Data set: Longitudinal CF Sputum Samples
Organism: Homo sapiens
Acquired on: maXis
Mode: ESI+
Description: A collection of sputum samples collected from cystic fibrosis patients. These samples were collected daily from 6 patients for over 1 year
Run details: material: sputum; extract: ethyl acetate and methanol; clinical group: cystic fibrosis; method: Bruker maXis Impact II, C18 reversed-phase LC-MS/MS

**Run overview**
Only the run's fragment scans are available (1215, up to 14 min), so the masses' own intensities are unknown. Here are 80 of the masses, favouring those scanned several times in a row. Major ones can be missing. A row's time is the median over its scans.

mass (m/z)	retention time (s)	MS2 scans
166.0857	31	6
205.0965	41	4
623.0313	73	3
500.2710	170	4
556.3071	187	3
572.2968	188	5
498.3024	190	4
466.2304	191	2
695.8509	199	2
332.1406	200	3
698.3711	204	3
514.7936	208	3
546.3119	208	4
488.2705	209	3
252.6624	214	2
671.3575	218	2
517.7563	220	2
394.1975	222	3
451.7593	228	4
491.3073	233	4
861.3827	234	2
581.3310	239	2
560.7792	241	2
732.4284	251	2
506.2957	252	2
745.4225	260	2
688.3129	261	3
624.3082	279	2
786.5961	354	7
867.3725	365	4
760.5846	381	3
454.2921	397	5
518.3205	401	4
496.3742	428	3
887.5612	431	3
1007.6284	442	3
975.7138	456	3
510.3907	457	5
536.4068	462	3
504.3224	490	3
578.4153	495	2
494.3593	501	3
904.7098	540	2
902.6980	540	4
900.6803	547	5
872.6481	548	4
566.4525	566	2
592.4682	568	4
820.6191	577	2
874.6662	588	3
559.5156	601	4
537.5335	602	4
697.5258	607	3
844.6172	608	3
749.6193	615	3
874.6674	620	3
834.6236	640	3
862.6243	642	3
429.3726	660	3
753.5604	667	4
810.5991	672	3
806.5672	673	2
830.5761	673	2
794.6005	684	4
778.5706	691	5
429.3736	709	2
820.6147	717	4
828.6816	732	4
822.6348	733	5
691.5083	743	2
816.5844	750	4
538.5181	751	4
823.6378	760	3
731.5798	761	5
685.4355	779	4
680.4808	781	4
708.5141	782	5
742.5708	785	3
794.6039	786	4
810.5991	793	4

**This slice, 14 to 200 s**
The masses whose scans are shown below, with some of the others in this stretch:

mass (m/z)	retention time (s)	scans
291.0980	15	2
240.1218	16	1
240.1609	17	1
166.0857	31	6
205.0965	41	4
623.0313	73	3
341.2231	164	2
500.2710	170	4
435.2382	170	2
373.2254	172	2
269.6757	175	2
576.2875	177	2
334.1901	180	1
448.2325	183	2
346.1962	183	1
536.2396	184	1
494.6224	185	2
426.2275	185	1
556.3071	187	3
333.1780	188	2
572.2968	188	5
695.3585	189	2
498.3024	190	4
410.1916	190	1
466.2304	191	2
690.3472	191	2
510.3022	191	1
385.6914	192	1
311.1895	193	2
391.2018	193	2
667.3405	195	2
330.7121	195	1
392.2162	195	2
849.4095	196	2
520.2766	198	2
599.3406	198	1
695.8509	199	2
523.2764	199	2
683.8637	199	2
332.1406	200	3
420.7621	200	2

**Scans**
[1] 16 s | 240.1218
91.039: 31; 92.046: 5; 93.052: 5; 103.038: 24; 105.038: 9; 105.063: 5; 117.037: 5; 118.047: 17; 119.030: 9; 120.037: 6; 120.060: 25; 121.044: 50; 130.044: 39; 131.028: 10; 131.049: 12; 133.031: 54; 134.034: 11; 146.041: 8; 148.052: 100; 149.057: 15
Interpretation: Best ion formula, uncertain: C12H18NO4+. Much of the strong signal is not assigned to this ion.

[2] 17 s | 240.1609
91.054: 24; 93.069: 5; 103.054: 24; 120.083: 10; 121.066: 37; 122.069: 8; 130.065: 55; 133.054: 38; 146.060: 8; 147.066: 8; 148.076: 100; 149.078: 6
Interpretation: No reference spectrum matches. Formula: undetermined.

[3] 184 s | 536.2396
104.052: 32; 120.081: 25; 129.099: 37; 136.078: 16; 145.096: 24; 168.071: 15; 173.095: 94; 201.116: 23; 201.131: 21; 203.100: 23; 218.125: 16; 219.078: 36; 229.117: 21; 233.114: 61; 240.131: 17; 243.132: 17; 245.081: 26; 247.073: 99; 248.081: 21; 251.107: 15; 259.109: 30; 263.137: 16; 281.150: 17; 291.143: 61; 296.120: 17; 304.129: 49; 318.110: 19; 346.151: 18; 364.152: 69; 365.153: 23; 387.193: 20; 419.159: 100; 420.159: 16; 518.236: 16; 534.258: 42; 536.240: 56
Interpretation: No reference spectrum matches. Formula: undetermined. Small ions: 145.096 C6H13N2O2+, 120.081 C8H10N+. Commonly read as 120.081 (phenylalanine immonium), though other structures fit.

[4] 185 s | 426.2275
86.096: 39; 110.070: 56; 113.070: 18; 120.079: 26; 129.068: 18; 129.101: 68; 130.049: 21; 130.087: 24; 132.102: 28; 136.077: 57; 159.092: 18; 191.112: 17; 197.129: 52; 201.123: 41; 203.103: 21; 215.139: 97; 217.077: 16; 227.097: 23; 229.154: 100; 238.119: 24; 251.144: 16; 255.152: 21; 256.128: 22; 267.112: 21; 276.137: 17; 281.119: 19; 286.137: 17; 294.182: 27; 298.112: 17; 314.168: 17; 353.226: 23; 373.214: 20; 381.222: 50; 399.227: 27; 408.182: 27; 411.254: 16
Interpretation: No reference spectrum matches. Formula: undetermined. Small ions: 132.102 C6H14NO2+, 130.049 C5H8NO3+, 113.070 C5H9N2O+, 86.096 C5H12N+. Commonly read as 86.096 (leucine or isoleucine immonium), though other structures fit.

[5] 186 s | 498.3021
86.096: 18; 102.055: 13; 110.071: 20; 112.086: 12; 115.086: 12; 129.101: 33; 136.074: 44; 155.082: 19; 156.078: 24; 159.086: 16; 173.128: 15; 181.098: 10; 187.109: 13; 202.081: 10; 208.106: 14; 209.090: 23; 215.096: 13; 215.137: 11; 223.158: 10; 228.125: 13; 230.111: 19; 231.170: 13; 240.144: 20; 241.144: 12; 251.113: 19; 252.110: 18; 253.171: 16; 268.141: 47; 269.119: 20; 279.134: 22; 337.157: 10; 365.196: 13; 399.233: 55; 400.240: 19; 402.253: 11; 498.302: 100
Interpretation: C22H40N7O6+; most likely C22H39N7O6 as [M+H]+. No structure assigned. This scan alone may not settle the call. (p = 0.75).
Assigned peaks:
498.302 = C22H40N7O6+ precursor
399.233 = C17H31N6O5+ (loss of C5H9NO)
279.134 = C14H19N2O4+
269.119 = C6H17N6O6+
251.113 = C11H15N4O3+
231.170 = C11H23N2O3+
230.111 = C7H14N6O3+•
228.125 = C14H16N2O+•
215.137 = C10H19N2O3+
209.090 = C10H13N2O3+
202.081 = C7H12N3O4+
187.109 = C11H13N3+•
173.128 = C8H17N2O2+
159.086 = C5H11N4O2+
155.082 = C7H11N2O2+
136.074 = C8H10NO+
115.086 = C5H11N2O+
112.086 = C5H10N3+
110.071 = C5H8N3+
102.055 = C4H8NO2+
86.096 = C5H12N+
Possible structures for C22H39N7O6 [M+H]+ (probability):
CC(C)CC(NC(=O)C(CCCNC(=N)N)NC(=O)C1CCC(=O)N1)C(=O)NC(C(=O)O)C(C)C (in silico) 9%
CCC(C)C(NC(=O)C(CCCNC(=N)N)NC(=O)C1CCC(=O)N1)C(=O)NC(C(=O)O)C(C)C (in silico) 4%
none of these 87%

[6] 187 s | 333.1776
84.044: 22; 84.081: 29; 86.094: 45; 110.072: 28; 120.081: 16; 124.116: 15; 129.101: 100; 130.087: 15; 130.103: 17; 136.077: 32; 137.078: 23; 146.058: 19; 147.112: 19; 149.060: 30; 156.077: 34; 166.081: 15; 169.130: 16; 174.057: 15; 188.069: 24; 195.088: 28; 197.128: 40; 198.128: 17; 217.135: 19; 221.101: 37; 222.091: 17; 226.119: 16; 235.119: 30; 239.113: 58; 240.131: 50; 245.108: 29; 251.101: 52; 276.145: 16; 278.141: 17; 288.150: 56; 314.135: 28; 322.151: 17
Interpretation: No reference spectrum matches. Formula: undetermined. Small ions: 147.112 C6H15N2O2+, 84.081 C5H10N+, 84.044 C4H6NO+. Commonly read as 84.081 (lysine or pipecolate immonium), 84.044 (glutamate or glutamine fragment), though other structures fit.

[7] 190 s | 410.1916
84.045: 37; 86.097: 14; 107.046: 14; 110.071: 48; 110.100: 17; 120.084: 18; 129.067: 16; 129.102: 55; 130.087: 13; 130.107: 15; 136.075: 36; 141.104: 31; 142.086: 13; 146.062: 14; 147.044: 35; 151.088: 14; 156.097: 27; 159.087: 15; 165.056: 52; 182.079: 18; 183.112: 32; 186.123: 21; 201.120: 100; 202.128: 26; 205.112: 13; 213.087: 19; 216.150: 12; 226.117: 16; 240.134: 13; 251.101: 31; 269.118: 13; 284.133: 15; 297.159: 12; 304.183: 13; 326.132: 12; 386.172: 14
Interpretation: Best ion formula, uncertain: C19H28N3O7+. (p = 0.58).
Assigned peaks:
326.132 = C14H20N3O6+ (loss of C5H8O)
297.159 = C18H21N2O2+
251.101 = C12H15N2O4+ (loss of C7H13NO3)
226.117 = C10H16N3O3+ (loss of C9H12O4)
216.150 = C15H20O+•
213.087 = C12H11N3O+•
186.123 = C8H16N3O2+
183.112 = C9H15N2O2+
165.056 = C12H7N+•
147.044 = C9H7O2+
142.086 = C7H12NO2+
136.075 = C8H10NO+
130.087 = C6H12NO2+
129.102 = C6H13N2O+
110.071 = C5H8N3+
86.097 = C5H12N+
Possible structures for C19H27N3O7 [M+H]+ (probability):
Asp-Leu-Tyr, CC(C)CC(NC(=O)C(N)CC(=O)O)C(=O)NC(Cc1ccc(O)cc1)C(=O)O 14%
Leu-Asp-Tyr, CC(C)CC(N)C(=O)NC(CC(=O)O)C(=O)NC(Cc1ccc(O)cc1)C(=O)O 8%
Asp-Ile-Tyr, CCC(C)C(NC(=O)C(N)CC(=O)O)C(=O)NC(Cc1ccc(O)cc1)C(=O)O 4%
Val-Glu-Tyr, CC(C)C(N)C(=O)NC(CCC(=O)O)C(=O)NC(Cc1ccc(O)cc1)C(=O)O 3%
none of these 71%

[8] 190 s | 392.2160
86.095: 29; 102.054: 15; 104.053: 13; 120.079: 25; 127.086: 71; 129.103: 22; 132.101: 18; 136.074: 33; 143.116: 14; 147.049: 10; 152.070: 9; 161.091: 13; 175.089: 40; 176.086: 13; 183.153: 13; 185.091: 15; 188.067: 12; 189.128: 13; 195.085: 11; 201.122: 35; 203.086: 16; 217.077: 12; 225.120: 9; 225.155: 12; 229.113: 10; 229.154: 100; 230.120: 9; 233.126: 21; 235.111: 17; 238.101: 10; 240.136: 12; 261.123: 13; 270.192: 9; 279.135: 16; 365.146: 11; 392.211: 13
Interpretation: Best ion formula, uncertain: C20H30N3O5+. This scan alone may not settle the call. (p = 0.77).
Assigned peaks:
261.123 = C14H17N2O3+ (loss of C6H13NO2)
240.136 = C16H18NO+ (loss of C4H12N2O4)
235.111 = C17H15O+
233.126 = C13H17N2O2+ (loss of C7H13NO3)
229.154 = C11H21N2O3+ (loss of C9H9NO2)
203.086 = C16H11+
201.122 = C9H17N2O3+ (loss of C11H13NO2)
185.091 = C8H13N2O3+
161.091 = C6H13N2O3+
152.070 = C8H10NO2+
132.101 = C6H14NO2+
127.086 = C6H11N2O+
102.054 = C4H8NO2+
Possible structures for C20H29N3O5 [M+H]+ (probability):
Tyr-Pro-Ile, CCC(C)C(NC(=O)C1CCCN1C(=O)C(N)Cc1ccc(O)cc1)C(=O)O 16%
Tyr-Leu-Pro, CC(C)CC(NC(=O)C(N)Cc1ccc(O)cc1)C(=O)N1CCCC1C(=O)O 6%
Tyr-Pro-Leu, CC(C)CC(NC(=O)C1CCCN1C(=O)C(N)Cc1ccc(O)cc1)C(=O)O 5%
Leu-Tyr-Pro, CC(C)CC(N)C(=O)NC(Cc1ccc(O)cc1)C(=O)N1CCCC1C(=O)O 4%
Tyr-Ile-Pro, CCC(C)C(NC(=O)C(N)Cc1ccc(O)cc1)C(=O)N1CCCC1C(=O)O 3%
none of these 66%

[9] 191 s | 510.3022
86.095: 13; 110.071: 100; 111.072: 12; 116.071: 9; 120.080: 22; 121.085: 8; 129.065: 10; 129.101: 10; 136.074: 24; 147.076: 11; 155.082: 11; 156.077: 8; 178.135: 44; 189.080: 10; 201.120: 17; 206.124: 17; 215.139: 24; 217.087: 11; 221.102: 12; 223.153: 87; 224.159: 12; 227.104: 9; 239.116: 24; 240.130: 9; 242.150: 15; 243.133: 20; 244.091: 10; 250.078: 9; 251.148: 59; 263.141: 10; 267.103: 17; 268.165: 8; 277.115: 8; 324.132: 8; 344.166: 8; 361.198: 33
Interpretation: C23H40N7O6+; most likely C23H39N7O6 as [M+H]+. No structure assigned. (p = 0.84).
Assigned peaks:
344.166 = C12H22N7O5+ (loss of C11H18O)
268.165 = C13H22N3O3+
267.103 = C6H15N6O6+
250.078 = C6H12N5O6+
244.091 = C9H14N3O5+
240.130 = C6H18N5O5+
239.116 = C15H15N2O+
206.124 = C6H16N5O3+
178.135 = C12H18O+•
156.077 = C6H10N3O2+
147.076 = C5H11N2O3+
136.074 = C8H10NO+
129.101 = C6H13N2O+
129.065 = C5H9N2O2+
120.080 = C8H10N+
110.071 = C5H8N3+
86.095 = C5H12N+

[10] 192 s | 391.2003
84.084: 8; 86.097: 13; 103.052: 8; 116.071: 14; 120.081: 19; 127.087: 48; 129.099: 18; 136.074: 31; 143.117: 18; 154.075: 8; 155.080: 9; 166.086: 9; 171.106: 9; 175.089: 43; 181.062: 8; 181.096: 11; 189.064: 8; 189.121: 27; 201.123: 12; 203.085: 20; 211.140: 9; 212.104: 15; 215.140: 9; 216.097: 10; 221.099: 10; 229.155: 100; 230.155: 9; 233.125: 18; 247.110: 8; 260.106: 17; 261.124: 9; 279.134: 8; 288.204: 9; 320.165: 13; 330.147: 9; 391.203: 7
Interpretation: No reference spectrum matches. Formula: undetermined. Small ions: 120.081 C8H10N+, 116.071 C5H10NO2+. Commonly read as 120.081 (phenylalanine immonium), though other structures fit.

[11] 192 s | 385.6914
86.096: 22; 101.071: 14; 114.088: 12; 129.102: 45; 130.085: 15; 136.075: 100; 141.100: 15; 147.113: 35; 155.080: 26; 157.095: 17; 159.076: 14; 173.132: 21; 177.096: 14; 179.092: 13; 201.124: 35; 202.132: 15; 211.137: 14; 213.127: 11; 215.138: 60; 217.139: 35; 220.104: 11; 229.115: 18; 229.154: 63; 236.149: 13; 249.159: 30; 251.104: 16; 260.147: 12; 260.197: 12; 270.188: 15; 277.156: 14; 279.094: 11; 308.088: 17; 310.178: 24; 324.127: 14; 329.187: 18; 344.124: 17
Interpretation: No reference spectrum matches. Formula: undetermined. Small ions: 173.132 C13H17+, 129.102 C6H13N2O+, 101.071 C4H9N2O+, 86.096 C5H12N+. Commonly read as 86.096 (leucine or isoleucine immonium), though other structures fit.

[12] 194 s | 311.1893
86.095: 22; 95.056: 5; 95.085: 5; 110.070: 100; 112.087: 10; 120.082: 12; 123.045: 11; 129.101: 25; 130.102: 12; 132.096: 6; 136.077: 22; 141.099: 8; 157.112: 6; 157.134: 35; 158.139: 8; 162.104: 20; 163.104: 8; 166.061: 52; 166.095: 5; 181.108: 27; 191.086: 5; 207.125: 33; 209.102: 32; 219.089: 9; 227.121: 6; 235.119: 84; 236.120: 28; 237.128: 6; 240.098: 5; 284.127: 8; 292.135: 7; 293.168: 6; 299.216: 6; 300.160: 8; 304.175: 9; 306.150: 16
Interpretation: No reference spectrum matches. Formula: undetermined. Small ions: 157.134 C8H17N2O+, 110.070 C5H8N3+, 95.085 C7H11+. Commonly read as 110.070 (histidine immonium), though other structures fit.

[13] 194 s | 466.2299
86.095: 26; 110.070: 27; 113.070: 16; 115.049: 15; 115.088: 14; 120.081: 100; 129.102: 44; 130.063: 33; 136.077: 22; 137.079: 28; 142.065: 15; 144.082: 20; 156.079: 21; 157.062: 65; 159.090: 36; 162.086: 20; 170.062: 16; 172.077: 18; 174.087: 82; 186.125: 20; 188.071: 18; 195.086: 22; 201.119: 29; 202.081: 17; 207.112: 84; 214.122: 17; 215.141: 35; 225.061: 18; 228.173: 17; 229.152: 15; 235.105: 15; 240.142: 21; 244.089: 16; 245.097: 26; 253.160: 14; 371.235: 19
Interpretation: C21H32N5O7+; most likely C21H31N5O7 as [M+H]+. No structure assigned. This scan alone may not settle the call. (p = 0.79).
Assigned peaks:
228.173 = C16H22N+
225.061 = C8H9N4O4+
215.141 = C13H17N3+•
214.122 = C14H16NO+
207.112 = C11H15N2O2+
202.081 = C7H12N3O4+
188.071 = C11H10NO2+
174.087 = C6H12N3O3+
162.086 = C5H12N3O3+
159.090 = C10H11N2+
157.062 = C9H7N3+•
142.065 = C10H8N+
137.079 = C5H13O4+
129.102 = C6H13N2O+
115.049 = C4H7N2O2+
113.070 = C5H9N2O+
110.070 = C5H8N3+
Possible structures for C21H31N5O7 [M+H]+ (probability):
CC(C)C(NC(=O)C(Cc1ccccc1)NC(=O)C(CO)NC(=O)C(N)CC(N)=O)C(=O)O (in silico) 11%
none of these 89%

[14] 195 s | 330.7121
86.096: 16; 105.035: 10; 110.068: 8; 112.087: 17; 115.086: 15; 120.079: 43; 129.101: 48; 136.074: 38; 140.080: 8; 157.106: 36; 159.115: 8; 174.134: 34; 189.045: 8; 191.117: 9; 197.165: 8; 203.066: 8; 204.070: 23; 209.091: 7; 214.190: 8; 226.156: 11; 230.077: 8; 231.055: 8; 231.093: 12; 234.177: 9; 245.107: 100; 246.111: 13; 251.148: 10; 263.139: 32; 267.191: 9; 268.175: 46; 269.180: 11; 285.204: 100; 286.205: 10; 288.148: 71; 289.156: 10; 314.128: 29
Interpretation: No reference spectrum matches. Formula: undetermined. Small ions: 115.086 C5H11N2O+, 86.096 C5H12N+. Commonly read as 86.096 (leucine or isoleucine immonium), though other structures fit.

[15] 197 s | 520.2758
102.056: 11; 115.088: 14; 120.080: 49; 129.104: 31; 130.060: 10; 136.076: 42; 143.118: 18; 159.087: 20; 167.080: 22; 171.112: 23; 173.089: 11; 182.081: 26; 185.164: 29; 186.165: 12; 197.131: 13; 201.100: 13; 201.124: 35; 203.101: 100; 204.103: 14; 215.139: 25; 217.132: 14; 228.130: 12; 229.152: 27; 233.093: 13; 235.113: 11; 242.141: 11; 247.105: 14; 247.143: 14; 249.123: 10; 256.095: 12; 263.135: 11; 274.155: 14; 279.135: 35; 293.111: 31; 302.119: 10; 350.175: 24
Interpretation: Best ion formula, uncertain: C25H38N5O7+. This scan alone may not settle the call. (p = 0.79).
Assigned peaks:
350.175 = C22H24NO3+
263.135 = C9H19N4O5+
256.095 = C15H14NO3+
249.123 = C13H17N2O3+
247.143 = C14H19N2O2+
242.141 = C15H18N2O+•
233.093 = C15H11N3+•
228.130 = C5H18N5O5+
217.132 = C13H17N2O+
215.139 = C10H19N2O3+
203.101 = C8H15N2O4+
201.124 = C12H15N3+•
197.131 = C15H17+
185.164 = C10H21N2O+
182.081 = C9H12NO3+
171.112 = C8H15N2O2+
167.080 = C8H11N2O2+
159.087 = C5H11N4O2+
143.118 = C7H15N2O+
130.060 = C4H8N3O2+
120.080 = C8H10N+
Possible structures for C25H37N5O7 [M+H]+ (probability):
CCOC(=O)C(NC(=O)CNC(=O)C(Cc1ccccc1)NC(=O)C(CC(C)C)NC(=O)CN)C(C)=O 10%
CCC(C)C(NC(=O)C(CC(C)C)NC(=O)O)C(=O)C(=O)NCC(=O)NC(Cc1ccccc1)C(N)=O 4%
none of these 86%

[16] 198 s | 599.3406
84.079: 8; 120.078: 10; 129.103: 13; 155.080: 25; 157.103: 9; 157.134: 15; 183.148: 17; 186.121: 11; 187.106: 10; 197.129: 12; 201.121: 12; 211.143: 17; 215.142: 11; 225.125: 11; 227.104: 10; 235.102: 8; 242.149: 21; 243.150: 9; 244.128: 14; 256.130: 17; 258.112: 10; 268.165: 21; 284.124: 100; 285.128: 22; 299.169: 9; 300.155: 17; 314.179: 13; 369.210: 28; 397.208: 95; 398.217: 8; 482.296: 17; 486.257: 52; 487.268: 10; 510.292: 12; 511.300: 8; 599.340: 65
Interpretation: C27H47N6O9+; most likely C27H46N6O9 as [M+H]+. No structure assigned. (p = 0.77).
Assigned peaks:
599.340 = C27H47N6O9+ precursor
487.268 = C26H37N3O6+•
486.257 = C26H36N3O6+
482.296 = C23H40N5O6+ (loss of C4H7NO3)
398.217 = C20H32NO7+
300.155 = C13H22N3O5+
284.124 = C12H18N3O5+
268.165 = C13H22N3O3+
258.112 = C15H16NO3+
244.128 = C10H18N3O4+
242.149 = C11H20N3O3+
235.102 = C7H15N4O5+
227.104 = C11H11N6+
225.125 = C14H15N3+•
215.142 = C15H19O+
211.143 = C11H19N2O2+
201.121 = C9H17N2O3+
187.106 = C8H15N2O3+
183.148 = C10H19N2O+

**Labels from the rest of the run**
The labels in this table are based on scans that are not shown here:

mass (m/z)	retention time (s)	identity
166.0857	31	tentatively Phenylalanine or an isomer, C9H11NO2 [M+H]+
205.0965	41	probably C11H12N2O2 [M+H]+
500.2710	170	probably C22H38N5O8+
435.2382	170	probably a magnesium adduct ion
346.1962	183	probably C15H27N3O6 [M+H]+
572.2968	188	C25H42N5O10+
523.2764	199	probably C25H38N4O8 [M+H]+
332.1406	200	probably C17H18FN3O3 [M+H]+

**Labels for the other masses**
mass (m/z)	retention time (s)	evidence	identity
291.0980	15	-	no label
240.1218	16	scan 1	tentatively C12H18NO4+ (the spectrum may be mixed)
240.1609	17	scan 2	no label
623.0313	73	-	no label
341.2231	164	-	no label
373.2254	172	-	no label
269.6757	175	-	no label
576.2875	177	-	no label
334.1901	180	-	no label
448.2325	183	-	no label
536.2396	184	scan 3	no label
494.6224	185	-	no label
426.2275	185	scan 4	no label
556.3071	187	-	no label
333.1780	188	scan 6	no label
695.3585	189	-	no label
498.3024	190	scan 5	probably C22H39N7O6 [M+H]+
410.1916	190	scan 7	tentatively C19H28N3O7+
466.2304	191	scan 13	probably C21H31N5O7 [M+H]+
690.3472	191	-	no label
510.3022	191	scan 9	probably C23H39N7O6 [M+H]+
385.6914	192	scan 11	no label
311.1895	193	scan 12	no label
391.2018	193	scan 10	no label
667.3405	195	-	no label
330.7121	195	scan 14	no label
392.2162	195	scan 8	tentatively C20H30N3O5+
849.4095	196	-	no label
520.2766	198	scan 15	tentatively C25H38N5O7+
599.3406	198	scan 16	probably C27H46N6O9 [M+H]+
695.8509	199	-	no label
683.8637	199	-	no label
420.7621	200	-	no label